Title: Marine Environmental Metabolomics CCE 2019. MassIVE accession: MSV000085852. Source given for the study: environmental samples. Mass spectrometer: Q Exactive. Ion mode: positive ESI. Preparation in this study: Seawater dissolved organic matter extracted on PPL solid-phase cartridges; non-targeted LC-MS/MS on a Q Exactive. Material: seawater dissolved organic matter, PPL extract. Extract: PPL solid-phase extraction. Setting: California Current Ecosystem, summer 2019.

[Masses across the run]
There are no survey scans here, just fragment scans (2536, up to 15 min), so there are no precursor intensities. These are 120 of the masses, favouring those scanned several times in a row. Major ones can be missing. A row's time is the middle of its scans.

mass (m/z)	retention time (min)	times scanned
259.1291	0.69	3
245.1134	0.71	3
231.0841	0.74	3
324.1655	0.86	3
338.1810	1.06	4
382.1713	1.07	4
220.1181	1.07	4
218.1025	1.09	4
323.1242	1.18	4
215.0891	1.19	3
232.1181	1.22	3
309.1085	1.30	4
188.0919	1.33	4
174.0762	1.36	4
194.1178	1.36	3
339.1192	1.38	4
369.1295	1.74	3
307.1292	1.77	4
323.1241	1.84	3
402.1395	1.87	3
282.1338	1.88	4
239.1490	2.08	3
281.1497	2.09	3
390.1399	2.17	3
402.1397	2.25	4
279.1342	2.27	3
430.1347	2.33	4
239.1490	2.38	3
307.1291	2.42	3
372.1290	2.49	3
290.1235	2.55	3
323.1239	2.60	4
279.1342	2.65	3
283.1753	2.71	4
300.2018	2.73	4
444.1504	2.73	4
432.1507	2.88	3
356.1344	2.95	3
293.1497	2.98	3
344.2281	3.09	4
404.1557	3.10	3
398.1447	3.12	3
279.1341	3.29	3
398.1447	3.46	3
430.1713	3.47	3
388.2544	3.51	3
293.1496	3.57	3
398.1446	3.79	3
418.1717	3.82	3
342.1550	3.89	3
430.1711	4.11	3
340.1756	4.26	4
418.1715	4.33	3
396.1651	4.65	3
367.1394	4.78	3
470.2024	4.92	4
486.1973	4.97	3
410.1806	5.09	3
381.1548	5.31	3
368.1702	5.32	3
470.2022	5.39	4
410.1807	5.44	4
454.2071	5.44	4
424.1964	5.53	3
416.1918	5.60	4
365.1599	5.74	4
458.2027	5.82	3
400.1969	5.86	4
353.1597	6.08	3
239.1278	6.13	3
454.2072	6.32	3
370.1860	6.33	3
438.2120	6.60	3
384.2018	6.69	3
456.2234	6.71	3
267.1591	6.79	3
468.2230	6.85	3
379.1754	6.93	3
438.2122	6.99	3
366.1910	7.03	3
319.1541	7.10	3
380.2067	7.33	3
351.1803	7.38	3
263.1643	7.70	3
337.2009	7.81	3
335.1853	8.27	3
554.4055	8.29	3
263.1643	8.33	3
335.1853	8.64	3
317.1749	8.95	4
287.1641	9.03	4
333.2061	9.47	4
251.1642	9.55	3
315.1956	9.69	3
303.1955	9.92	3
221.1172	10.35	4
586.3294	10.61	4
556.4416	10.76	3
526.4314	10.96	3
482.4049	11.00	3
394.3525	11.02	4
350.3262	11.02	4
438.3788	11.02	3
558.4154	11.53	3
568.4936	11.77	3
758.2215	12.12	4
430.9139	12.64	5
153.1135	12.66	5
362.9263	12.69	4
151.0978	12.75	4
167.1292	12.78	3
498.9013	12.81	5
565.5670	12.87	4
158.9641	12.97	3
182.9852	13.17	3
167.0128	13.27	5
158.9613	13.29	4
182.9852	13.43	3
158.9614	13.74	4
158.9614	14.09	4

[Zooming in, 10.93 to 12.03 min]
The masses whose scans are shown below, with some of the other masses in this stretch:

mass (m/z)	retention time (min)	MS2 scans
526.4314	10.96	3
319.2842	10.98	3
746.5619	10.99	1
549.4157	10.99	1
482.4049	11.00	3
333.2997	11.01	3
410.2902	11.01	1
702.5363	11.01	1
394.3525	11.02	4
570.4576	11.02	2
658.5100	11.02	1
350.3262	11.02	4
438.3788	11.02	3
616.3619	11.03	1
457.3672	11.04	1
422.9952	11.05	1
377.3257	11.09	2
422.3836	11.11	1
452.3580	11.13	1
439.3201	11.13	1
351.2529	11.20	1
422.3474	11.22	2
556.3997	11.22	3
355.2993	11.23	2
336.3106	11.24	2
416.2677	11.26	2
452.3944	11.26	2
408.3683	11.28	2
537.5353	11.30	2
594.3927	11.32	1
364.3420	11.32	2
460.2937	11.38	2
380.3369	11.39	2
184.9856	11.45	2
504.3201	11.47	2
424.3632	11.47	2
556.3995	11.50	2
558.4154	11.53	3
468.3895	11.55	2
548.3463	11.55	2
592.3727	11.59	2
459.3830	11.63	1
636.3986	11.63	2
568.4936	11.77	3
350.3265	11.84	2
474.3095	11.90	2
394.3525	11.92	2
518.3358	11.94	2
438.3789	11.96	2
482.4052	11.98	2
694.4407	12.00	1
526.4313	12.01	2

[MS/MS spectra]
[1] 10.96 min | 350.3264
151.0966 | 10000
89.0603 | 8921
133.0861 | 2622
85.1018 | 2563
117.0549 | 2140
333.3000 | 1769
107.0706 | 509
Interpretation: [M+NH4]+ of C19H40O4; a weak lead is 2-[2-(2-tridecoxyethoxy)ethoxy]ethanol, CCCCCCCCCCCCCOCCOCCOCCO or something close to it. Estimated probability 0.56. Class: Organooxygen compounds.
Peak assignments: m/z 333.3000 C19H41O4+ (loss of NH3); m/z 151.0966 C6H15O4+; m/z 117.0549 C5H9O3+; m/z 107.0706 C4H11O3+; m/z 85.1018 C6H13+

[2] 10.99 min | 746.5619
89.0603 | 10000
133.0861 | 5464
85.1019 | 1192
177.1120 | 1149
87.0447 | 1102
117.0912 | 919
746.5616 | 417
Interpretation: [M+NH4]+ of C37H76O13; a weak lead is CCCCCCCCCCCCCOCCOCCOCCOCCOCCOCCOCCOCCOCCOCCOCCOCCO or something close to it. Estimated probability 0.50.
Possible structures for C37H76O13 [M+NH4]+ (probability): CCCCCCCCCCCCCOCCOCCOCCOCCOCCOCCOCCOCCOCCOCCOCCOCCO (0.37); CC(C)CCCCCCCCCCOCCOCCOCCOCCOCCOCCOCCOCCOCCOCCOCCOCCO (0.04); not listed (0.59)
Peak assignments: m/z 746.5616 precursor; m/z 177.1120 C8H17O4+; m/z 117.0912 C6H13O2+; m/z 89.0603 C4H9O2+; m/z 87.0447 C4H7O2+; m/z 85.1019 C6H13+

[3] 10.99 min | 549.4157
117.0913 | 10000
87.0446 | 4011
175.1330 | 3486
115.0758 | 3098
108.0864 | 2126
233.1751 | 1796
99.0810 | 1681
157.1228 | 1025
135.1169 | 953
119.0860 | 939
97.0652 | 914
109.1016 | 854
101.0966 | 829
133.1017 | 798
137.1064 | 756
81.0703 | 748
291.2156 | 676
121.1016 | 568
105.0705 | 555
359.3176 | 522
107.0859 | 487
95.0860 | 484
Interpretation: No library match. Candidate ion formulas, none certain: C33H57O6+, score 0.80. If C33H57O6+: fragment formulas: 359.3176 C21H43O4+, 233.1751 C12H25O4+, 175.1330 C9H19O3+, 157.1228 C9H17O2+, 135.1169 C10H15+, 121.1016 C9H13+, 119.0860 C9H11+, 117.0913 C6H13O2+, 115.0758 C6H11O2+, 109.1016 C8H13+, 107.0859 C8H11+, 105.0705 C8H9+, 101.0966 C6H13O+, 99.0810 C6H11O+, 97.0652 C6H9O+, 95.0860 C7H11+, 87.0446 C4H7O2+, 81.0703 C6H9+.

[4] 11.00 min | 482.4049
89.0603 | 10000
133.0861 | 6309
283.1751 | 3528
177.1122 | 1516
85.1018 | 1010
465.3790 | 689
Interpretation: Likely formula C25H52O7 ([M+NH4]+, ion C25H56NO7+). Estimated probability 0.88. Class: Organooxygen compounds.
Possible structures for C25H52O7 [M+NH4]+ (probability): CCCCCCCCCCCCCOCCOCCOCCOCCOCCOCCO (0.27); CCCCCCCCCCCC(C)OCCOCCOCCOCCOCCOCCO (in silico) (0.08); not listed (0.65)
Peak assignments: m/z 465.3790 C25H53O7+ (loss of NH3); m/z 283.1751 C12H27O7+; m/z 85.1018 C6H13+

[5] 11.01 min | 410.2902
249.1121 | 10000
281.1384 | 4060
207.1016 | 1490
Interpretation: Tentative composition C23H40NO5+. This scan alone may not settle the call. Some main peaks are unassigned, so the spectrum may be mixed.

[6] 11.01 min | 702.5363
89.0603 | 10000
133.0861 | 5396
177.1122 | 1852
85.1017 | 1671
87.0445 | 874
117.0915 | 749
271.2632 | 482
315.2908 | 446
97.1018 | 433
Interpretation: Likely formula C35H72O12 ([M+NH4]+, ion C35H76NO12+). Estimated probability 0.79.
Possible structures for C35H72O12 [M+NH4]+ (probability): CCCCCCCCCCCCCOCCOCCOCCOCCOCCOCCOCCOCCOCCOCCOCCO (0.47); CC(C)CCCCCCCCCCOCCOCCOCCOCCOCCOCCOCCOCCOCCOCCOCCO (0.04); not listed (0.49)
Peak assignments: m/z 315.2908 C19H39O3+; m/z 271.2632 C17H35O2+; m/z 177.1122 C8H17O4+; m/z 117.0915 C6H13O2+; m/z 97.1018 C7H13+; m/z 89.0603 C4H9O2+; m/z 87.0445 C4H7O2+; m/z 85.1017 C6H13+

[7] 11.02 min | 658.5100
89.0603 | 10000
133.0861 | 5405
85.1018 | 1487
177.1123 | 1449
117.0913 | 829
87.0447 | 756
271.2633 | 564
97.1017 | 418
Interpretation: [M+NH4]+ of C33H68O11; a weak lead is C13-Alcohol-10-ethoxylate, CCCCCCCCCCCCCOCCOCCOCCOCCOCCOCCOCCOCCOCCOCCO or something close to it. Estimated probability 0.52. Class: Organooxygen compounds.
Possible structures for C33H68O11 [M+NH4]+ (probability): C13-Alcohol-10-ethoxylate, CCCCCCCCCCCCCOCCOCCOCCOCCOCCOCCOCCOCCOCCOCCO (0.41); CC(C)CCCCCCCCCCOCCOCCOCCOCCOCCOCCOCCOCCOCCOCCO (0.05); not listed (0.54)
Peak assignments: m/z 271.2633 C17H35O2+; m/z 177.1123 C8H17O4+; m/z 117.0913 C6H13O2+; m/z 97.1017 C7H13+; m/z 89.0603 C4H9O2+; m/z 87.0447 C4H7O2+; m/z 85.1018 C6H13+

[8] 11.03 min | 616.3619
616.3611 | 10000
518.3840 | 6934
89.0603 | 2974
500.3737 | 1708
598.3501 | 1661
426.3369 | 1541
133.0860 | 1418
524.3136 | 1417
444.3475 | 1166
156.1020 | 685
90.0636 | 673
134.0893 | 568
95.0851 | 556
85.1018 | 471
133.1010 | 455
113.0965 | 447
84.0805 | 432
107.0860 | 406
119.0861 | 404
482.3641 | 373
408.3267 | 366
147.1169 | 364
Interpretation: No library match. Candidate ion formulas, none certain: C31H55NO9P+, score 0.74; C33H55KNO7+, score 0.26. Top candidate: [M+H]+ of C31H54NO9P. If C31H55NO9P+: fragment formulas: 524.3136 C28H47NO6P+, 518.3840 C31H52NO5+, 444.3475 C28H46NO3+, 408.3267 C28H42NO+, 156.1020 C8H14NO2+, 147.1169 C11H15+, 119.0861 C9H11+, 113.0965 C7H13O+, 107.0860 C8H11+, 95.0851 C7H11+, 85.1018 C6H13+, 84.0805 C5H10N+.

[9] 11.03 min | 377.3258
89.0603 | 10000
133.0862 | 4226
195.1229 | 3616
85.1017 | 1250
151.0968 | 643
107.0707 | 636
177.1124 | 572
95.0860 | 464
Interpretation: [M+H]+ of C21H44O5; a weak lead is 2-[2-[2-(2-tridecoxyethoxy)ethoxy]ethoxy]ethanol, CCCCCCCCCCCCCOCCOCCOCCOCCO or something close to it. Estimated probability 0.61. Class: Organooxygen compounds.
Peak assignments: m/z 195.1229 C8H19O5+; m/z 151.0968 C6H15O4+; m/z 107.0707 C4H11O3+; m/z 95.0860 C7H11+; m/z 85.1017 C6H13+

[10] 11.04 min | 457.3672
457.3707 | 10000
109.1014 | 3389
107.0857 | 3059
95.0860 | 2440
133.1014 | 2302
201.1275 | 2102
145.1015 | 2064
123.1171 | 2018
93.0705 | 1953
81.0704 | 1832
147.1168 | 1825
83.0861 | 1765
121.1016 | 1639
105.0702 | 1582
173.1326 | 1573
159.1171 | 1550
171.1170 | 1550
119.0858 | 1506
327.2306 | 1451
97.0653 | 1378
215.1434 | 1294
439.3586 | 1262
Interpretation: Likely formula C30H48O3 ([M+H]+, ion C30H49O3+). Estimated probability 0.84.
Peak assignments: m/z 457.3707 precursor; m/z 439.3586 C30H47O2+ (loss of H2O); m/z 215.1434 C15H19O+; m/z 201.1275 C14H17O+; m/z 173.1326 C13H17+; m/z 171.1170 C13H15+; m/z 159.1171 C12H15+; m/z 147.1168 C11H15+; m/z 123.1171 C9H15+; m/z 121.1016 C9H13+; m/z 119.0858 C9H11+; m/z 109.1014 C8H13+; m/z 107.0857 C8H11+; m/z 105.0702 C8H9+; m/z 97.0653 C6H9O+; m/z 95.0860 C7H11+; m/z 93.0705 C7H9+; m/z 83.0861 C6H11+; m/z 81.0704 C6H9+

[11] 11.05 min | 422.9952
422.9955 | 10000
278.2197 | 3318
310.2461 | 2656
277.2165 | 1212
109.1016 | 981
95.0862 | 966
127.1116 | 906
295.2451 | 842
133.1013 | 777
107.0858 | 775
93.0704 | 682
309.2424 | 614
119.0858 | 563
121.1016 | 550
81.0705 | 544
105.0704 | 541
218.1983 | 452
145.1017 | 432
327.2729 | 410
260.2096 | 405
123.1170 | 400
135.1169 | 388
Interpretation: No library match. No formula scored well. Small ions: 135.1169 C10H15+, 123.1170 C9H15+, 121.1016 C9H13+, 119.0858 C9H11+, 109.1016 C8H13+, 107.0858 C8H11+, 105.0704 C8H9+, 95.0862 C7H11+, 93.0704 C7H9+, 81.0705 C6H9+.

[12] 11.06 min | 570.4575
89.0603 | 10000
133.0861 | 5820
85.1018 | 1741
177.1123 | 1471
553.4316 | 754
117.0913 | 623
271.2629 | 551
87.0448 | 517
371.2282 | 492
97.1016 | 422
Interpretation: Likely formula C29H60O9 ([M+NH4]+, ion C29H64NO9+). Estimated probability 0.98. Class: Organooxygen compounds.
Possible structures for C29H60O9 [M+NH4]+ (probability): CCCCCCCCCCCCCOCCOCCOCCOCCOCCOCCOCCOCCO (0.24); CCCCCCCCCCCCOCCOCCOCCOCCOCCOCCOCCOCCOC (0.04); CC(C)CCCCCCCCCCOCCOCCOCCOCCOCCOCCOCCOCCO (0.03); not listed (0.69)
Peak assignments: m/z 553.4316 C29H61O9+ (loss of NH3); m/z 371.2282 C16H35O9+; m/z 177.1123 C8H17O4+; m/z 117.0913 C6H13O2+; m/z 97.1016 C7H13+; m/z 89.0603 C4H9O2+; m/z 87.0448 C4H7O2+; m/z 85.1018 C6H13+

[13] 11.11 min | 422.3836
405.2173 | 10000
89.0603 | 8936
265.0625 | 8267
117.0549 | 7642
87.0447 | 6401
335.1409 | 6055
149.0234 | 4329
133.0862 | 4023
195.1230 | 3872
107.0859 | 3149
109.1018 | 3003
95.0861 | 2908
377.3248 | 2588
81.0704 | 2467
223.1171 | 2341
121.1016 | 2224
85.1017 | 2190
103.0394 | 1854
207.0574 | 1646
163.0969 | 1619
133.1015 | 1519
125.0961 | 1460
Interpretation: Tentative composition C23H52NO5+. The call may need more than this one scan. Estimated probability 0.56.
Possible structures for C23H48O5 [M+NH4]+ (probability): 2-[2-[2-(2-pentadecoxyethoxy)ethoxy]ethoxy]ethanol, CCCCCCCCCCCCCCCOCCOCCOCCOCCO (0.26); not listed (0.74)
Peak assignments: m/z 195.1230 C8H19O5+; m/z 163.0969 C7H15O4+; m/z 125.0961 C8H13O+; m/z 121.1016 C9H13+; m/z 117.0549 C5H9O3+; m/z 109.1018 C8H13+; m/z 107.0859 C8H11+; m/z 103.0394 C4H7O3+; m/z 95.0861 C7H11+; m/z 87.0447 C4H7O2+; m/z 85.1017 C6H13+; m/z 81.0704 C6H9+

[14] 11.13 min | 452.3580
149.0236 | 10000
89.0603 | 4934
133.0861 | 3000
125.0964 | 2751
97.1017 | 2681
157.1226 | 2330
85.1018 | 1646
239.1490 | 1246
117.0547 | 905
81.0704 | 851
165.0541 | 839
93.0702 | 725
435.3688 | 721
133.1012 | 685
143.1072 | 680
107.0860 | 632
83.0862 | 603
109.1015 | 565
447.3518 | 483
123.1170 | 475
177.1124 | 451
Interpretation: Likely formula C23H46O7 ([M+NH4]+, ion C23H50NO7+). Estimated probability 0.81.
Peak assignments: m/z 239.1490 C10H23O6+; m/z 177.1124 C8H17O4+; m/z 157.1226 C9H17O2+; m/z 143.1072 C8H15O2+; m/z 125.0964 C8H13O+; m/z 123.1170 C9H15+; m/z 117.0547 C5H9O3+; m/z 109.1015 C8H13+; m/z 107.0860 C8H11+; m/z 97.1017 C7H13+; m/z 93.0702 C7H9+; m/z 89.0603 C4H9O2+; m/z 85.1018 C6H13+; m/z 83.0862 C6H11+; m/z 81.0704 C6H9+

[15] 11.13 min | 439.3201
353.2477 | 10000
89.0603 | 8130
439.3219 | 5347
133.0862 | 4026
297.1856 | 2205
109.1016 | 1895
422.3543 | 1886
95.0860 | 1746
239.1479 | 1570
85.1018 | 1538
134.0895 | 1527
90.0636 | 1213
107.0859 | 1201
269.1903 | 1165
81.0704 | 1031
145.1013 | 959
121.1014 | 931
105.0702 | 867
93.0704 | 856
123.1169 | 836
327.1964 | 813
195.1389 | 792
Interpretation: Tentative composition C29H43O3+. Estimated probability 0.65.
Peak assignments: m/z 439.3219 precursor; m/z 353.2477 C24H33O2+ (loss of C5H10O); m/z 327.1964 C21H27O3+; m/z 297.1856 C20H25O2+; m/z 269.1903 C19H25O+; m/z 195.1389 C12H19O2+; m/z 123.1169 C9H15+; m/z 121.1014 C9H13+; m/z 109.1016 C8H13+; m/z 107.0859 C8H11+; m/z 105.0702 C8H9+; m/z 95.0860 C7H11+; m/z 93.0704 C7H9+; m/z 85.1018 C6H13+; m/z 81.0704 C6H9+

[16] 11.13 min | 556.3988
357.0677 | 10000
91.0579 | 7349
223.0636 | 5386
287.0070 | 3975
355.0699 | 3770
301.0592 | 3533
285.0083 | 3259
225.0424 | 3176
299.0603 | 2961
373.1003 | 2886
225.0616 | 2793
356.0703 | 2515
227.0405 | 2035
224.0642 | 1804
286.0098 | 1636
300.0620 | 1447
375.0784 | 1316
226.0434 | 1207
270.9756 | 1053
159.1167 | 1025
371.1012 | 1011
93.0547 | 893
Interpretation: Composition C34H54NO5+; not identified further. This scan alone may not settle the call. Some main peaks are unassigned, so the spectrum may be mixed.

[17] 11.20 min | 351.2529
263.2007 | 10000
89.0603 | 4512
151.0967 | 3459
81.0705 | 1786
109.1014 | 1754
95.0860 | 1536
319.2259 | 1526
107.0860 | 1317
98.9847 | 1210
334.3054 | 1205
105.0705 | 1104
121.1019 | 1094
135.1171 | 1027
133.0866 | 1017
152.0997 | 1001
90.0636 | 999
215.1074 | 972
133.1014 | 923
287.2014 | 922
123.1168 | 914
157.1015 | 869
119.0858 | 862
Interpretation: Likely formula C21H34O4 ([M+H]+, ion C21H35O4+). Estimated probability 0.85.
Peak assignments: m/z 287.2014 C19H27O2+; m/z 263.2007 C17H27O2+ (loss of C4H8O2); m/z 157.1015 C12H13+; m/z 151.0967 C6H15O4+; m/z 135.1171 C10H15+; m/z 123.1168 C9H15+; m/z 121.1019 C9H13+; m/z 119.0858 C9H11+; m/z 109.1014 C8H13+; m/z 107.0860 C8H11+; m/z 105.0705 C8H9+; m/z 95.0860 C7H11+; m/z 81.0705 C6H9+

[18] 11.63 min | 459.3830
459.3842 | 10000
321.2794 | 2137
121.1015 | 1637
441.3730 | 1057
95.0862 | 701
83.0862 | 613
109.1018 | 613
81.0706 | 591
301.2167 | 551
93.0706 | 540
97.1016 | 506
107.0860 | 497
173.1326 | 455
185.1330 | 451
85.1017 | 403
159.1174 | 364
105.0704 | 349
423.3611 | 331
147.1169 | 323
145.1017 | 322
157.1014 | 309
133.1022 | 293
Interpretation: Composition C30H51O3+; not identified further. Estimated probability 1.00.
Peak assignments: m/z 459.3842 precursor; m/z 441.3730 C30H49O2+ (loss of H2O); m/z 321.2794 C21H37O2+; m/z 301.2167 C20H29O2+; m/z 185.1330 C14H17+; m/z 173.1326 C13H17+; m/z 159.1174 C12H15+; m/z 157.1014 C12H13+; m/z 147.1169 C11H15+; m/z 121.1015 C9H13+; m/z 109.1018 C8H13+; m/z 107.0860 C8H11+; m/z 105.0704 C8H9+; m/z 97.1016 C7H13+; m/z 95.0862 C7H11+; m/z 93.0706 C7H9+; m/z 85.1017 C6H13+; m/z 83.0862 C6H11+; m/z 81.0706 C6H9+

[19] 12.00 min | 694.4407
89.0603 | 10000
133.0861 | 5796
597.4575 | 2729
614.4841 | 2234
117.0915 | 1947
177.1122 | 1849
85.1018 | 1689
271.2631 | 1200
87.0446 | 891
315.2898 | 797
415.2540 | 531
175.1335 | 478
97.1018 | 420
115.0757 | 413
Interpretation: [M+NH4]+ of C31H64O13S; a weak lead is CCCCCCCCCCCCCOCCOCCOCCOCCOCCOCCOCCOCCOCCOS(=O)(=O)O or something close to it. Estimated probability 0.50.
Possible structures for C31H64O13S [M+NH4]+ (probability): CCCCCCCCCCCCCOCCOCCOCCOCCOCCOCCOCCOCCOCCOS(=O)(=O)O (0.35); not listed (0.65)
Peak assignments: m/z 597.4575 C31H65O10+ (loss of H3NO3S); m/z 415.2540 C18H39O10+; m/z 315.2898 C19H39O3+; m/z 271.2631 C17H35O2+; m/z 177.1122 C8H17O4+; m/z 175.1335 C9H19O3+; m/z 117.0915 C6H13O2+; m/z 115.0757 C6H11O2+; m/z 97.1018 C7H13+; m/z 89.0603 C4H9O2+; m/z 87.0446 C4H7O2+; m/z 85.1018 C6H13+

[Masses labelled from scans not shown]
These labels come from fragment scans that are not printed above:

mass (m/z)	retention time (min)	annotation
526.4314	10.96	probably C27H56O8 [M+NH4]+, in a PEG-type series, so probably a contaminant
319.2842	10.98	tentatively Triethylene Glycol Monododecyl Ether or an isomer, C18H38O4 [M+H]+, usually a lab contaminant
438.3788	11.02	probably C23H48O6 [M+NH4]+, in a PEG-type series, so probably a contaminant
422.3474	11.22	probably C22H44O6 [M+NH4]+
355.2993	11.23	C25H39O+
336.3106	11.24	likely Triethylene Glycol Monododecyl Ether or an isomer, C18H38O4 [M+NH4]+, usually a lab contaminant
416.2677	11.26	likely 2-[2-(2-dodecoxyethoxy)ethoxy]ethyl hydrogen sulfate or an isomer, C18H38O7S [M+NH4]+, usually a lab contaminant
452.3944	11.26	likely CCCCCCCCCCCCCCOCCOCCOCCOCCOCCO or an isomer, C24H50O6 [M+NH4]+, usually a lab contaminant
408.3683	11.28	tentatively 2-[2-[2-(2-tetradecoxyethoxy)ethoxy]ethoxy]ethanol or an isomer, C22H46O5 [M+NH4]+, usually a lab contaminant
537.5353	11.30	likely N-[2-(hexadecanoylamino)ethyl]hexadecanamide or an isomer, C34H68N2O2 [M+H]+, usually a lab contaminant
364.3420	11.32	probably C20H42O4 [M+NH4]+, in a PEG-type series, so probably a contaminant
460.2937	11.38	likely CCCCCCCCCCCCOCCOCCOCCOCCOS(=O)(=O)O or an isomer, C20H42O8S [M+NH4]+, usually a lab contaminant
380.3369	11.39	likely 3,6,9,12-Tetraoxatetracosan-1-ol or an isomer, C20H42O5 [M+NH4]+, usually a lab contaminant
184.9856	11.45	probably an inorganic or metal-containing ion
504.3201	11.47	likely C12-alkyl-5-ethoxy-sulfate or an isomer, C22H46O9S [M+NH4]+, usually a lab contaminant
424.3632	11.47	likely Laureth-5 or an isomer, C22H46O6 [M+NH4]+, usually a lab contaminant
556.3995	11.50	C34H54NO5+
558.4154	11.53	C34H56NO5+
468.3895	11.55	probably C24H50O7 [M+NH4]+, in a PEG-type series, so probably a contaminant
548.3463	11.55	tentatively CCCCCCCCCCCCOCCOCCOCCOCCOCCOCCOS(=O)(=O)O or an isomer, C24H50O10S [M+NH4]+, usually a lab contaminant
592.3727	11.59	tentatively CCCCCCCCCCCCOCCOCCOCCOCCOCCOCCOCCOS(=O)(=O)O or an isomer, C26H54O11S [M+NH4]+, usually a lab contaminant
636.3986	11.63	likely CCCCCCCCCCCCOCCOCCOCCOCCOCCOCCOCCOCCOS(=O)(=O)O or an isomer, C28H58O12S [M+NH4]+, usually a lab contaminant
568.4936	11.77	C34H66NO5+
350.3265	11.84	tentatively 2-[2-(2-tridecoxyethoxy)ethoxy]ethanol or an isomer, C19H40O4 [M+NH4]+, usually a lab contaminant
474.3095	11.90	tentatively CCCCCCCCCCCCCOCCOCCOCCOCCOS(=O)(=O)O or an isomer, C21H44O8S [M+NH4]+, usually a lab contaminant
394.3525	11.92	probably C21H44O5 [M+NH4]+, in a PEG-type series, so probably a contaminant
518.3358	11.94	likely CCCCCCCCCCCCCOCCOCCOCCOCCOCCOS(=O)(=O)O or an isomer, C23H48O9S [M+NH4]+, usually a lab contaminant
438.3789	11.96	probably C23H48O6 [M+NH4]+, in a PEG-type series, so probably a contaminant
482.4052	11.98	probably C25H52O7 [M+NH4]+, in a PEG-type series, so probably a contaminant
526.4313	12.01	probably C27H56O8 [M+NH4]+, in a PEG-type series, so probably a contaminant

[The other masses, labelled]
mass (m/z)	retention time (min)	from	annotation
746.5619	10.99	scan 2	tentatively CCCCCCCCCCCCCOCCOCCOCCOCCOCCOCCOCCOCCOCCOCCOCCOCCO or an isomer, C37H76O13 [M+NH4]+, usually a lab contaminant
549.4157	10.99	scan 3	unlabelled
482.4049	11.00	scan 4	probably C25H52O7 [M+NH4]+, in a PEG-type series, so probably a contaminant
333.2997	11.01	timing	probably [M+H]+ of the molecule that gives 350.3262 (tentatively 2-[2-(2-tridecoxyethoxy)ethoxy]ethanol or an isomer), usually a lab contaminant
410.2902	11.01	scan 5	tentatively C23H40NO5+ (the spectrum may be mixed)
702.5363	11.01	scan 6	probably C35H72O12 [M+NH4]+
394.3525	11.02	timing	probably [M+NH4]+ of the molecule that gives 377.3257 (C21H44O5), usually a lab contaminant
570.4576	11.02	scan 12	probably C29H60O9 [M+NH4]+, in a PEG-type series, so probably a contaminant
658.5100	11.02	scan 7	tentatively C13-Alcohol-10-ethoxylate or an isomer, C33H68O11 [M+NH4]+, usually a lab contaminant
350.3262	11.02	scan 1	tentatively 2-[2-(2-tridecoxyethoxy)ethoxy]ethanol or an isomer, C19H40O4 [M+NH4]+, usually a lab contaminant
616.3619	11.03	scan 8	unlabelled
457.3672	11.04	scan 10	probably C30H48O3 [M+H]+
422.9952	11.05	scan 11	unlabelled
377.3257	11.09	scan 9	tentatively 2-[2-[2-(2-tridecoxyethoxy)ethoxy]ethoxy]ethanol or an isomer, C21H44O5 [M+H]+, usually a lab contaminant
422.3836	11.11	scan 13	tentatively C23H52NO5+
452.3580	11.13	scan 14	probably C23H46O7 [M+NH4]+
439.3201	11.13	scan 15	tentatively C29H43O3+
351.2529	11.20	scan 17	probably C21H34O4 [M+H]+
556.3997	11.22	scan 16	probably C34H54NO5+ (the spectrum may be mixed)
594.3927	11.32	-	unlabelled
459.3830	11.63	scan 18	C30H51O3+
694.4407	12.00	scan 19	tentatively CCCCCCCCCCCCCOCCOCCOCCOCCOCCOCCOCCOCCOCCOS(=O)(=O)O or an isomer, C31H64O13S [M+NH4]+, usually a lab contaminant

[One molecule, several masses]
- At 11.02 min, 2 masses probably come from one molecule, tentatively 2-[2-(2-tridecoxyethoxy)ethoxy]ethanol or an isomer (C19H40O4), usually a lab contaminant: 350.3262 [M+NH4]+ and 333.2997 [M+H]+.
- At 11.09 min, 2 masses probably come from one molecule, tentatively 2-[2-[2-(2-tridecoxyethoxy)ethoxy]ethoxy]ethanol or an isomer (C21H44O5), usually a lab contaminant: 377.3257 [M+H]+ and 394.3525 [M+NH4]+.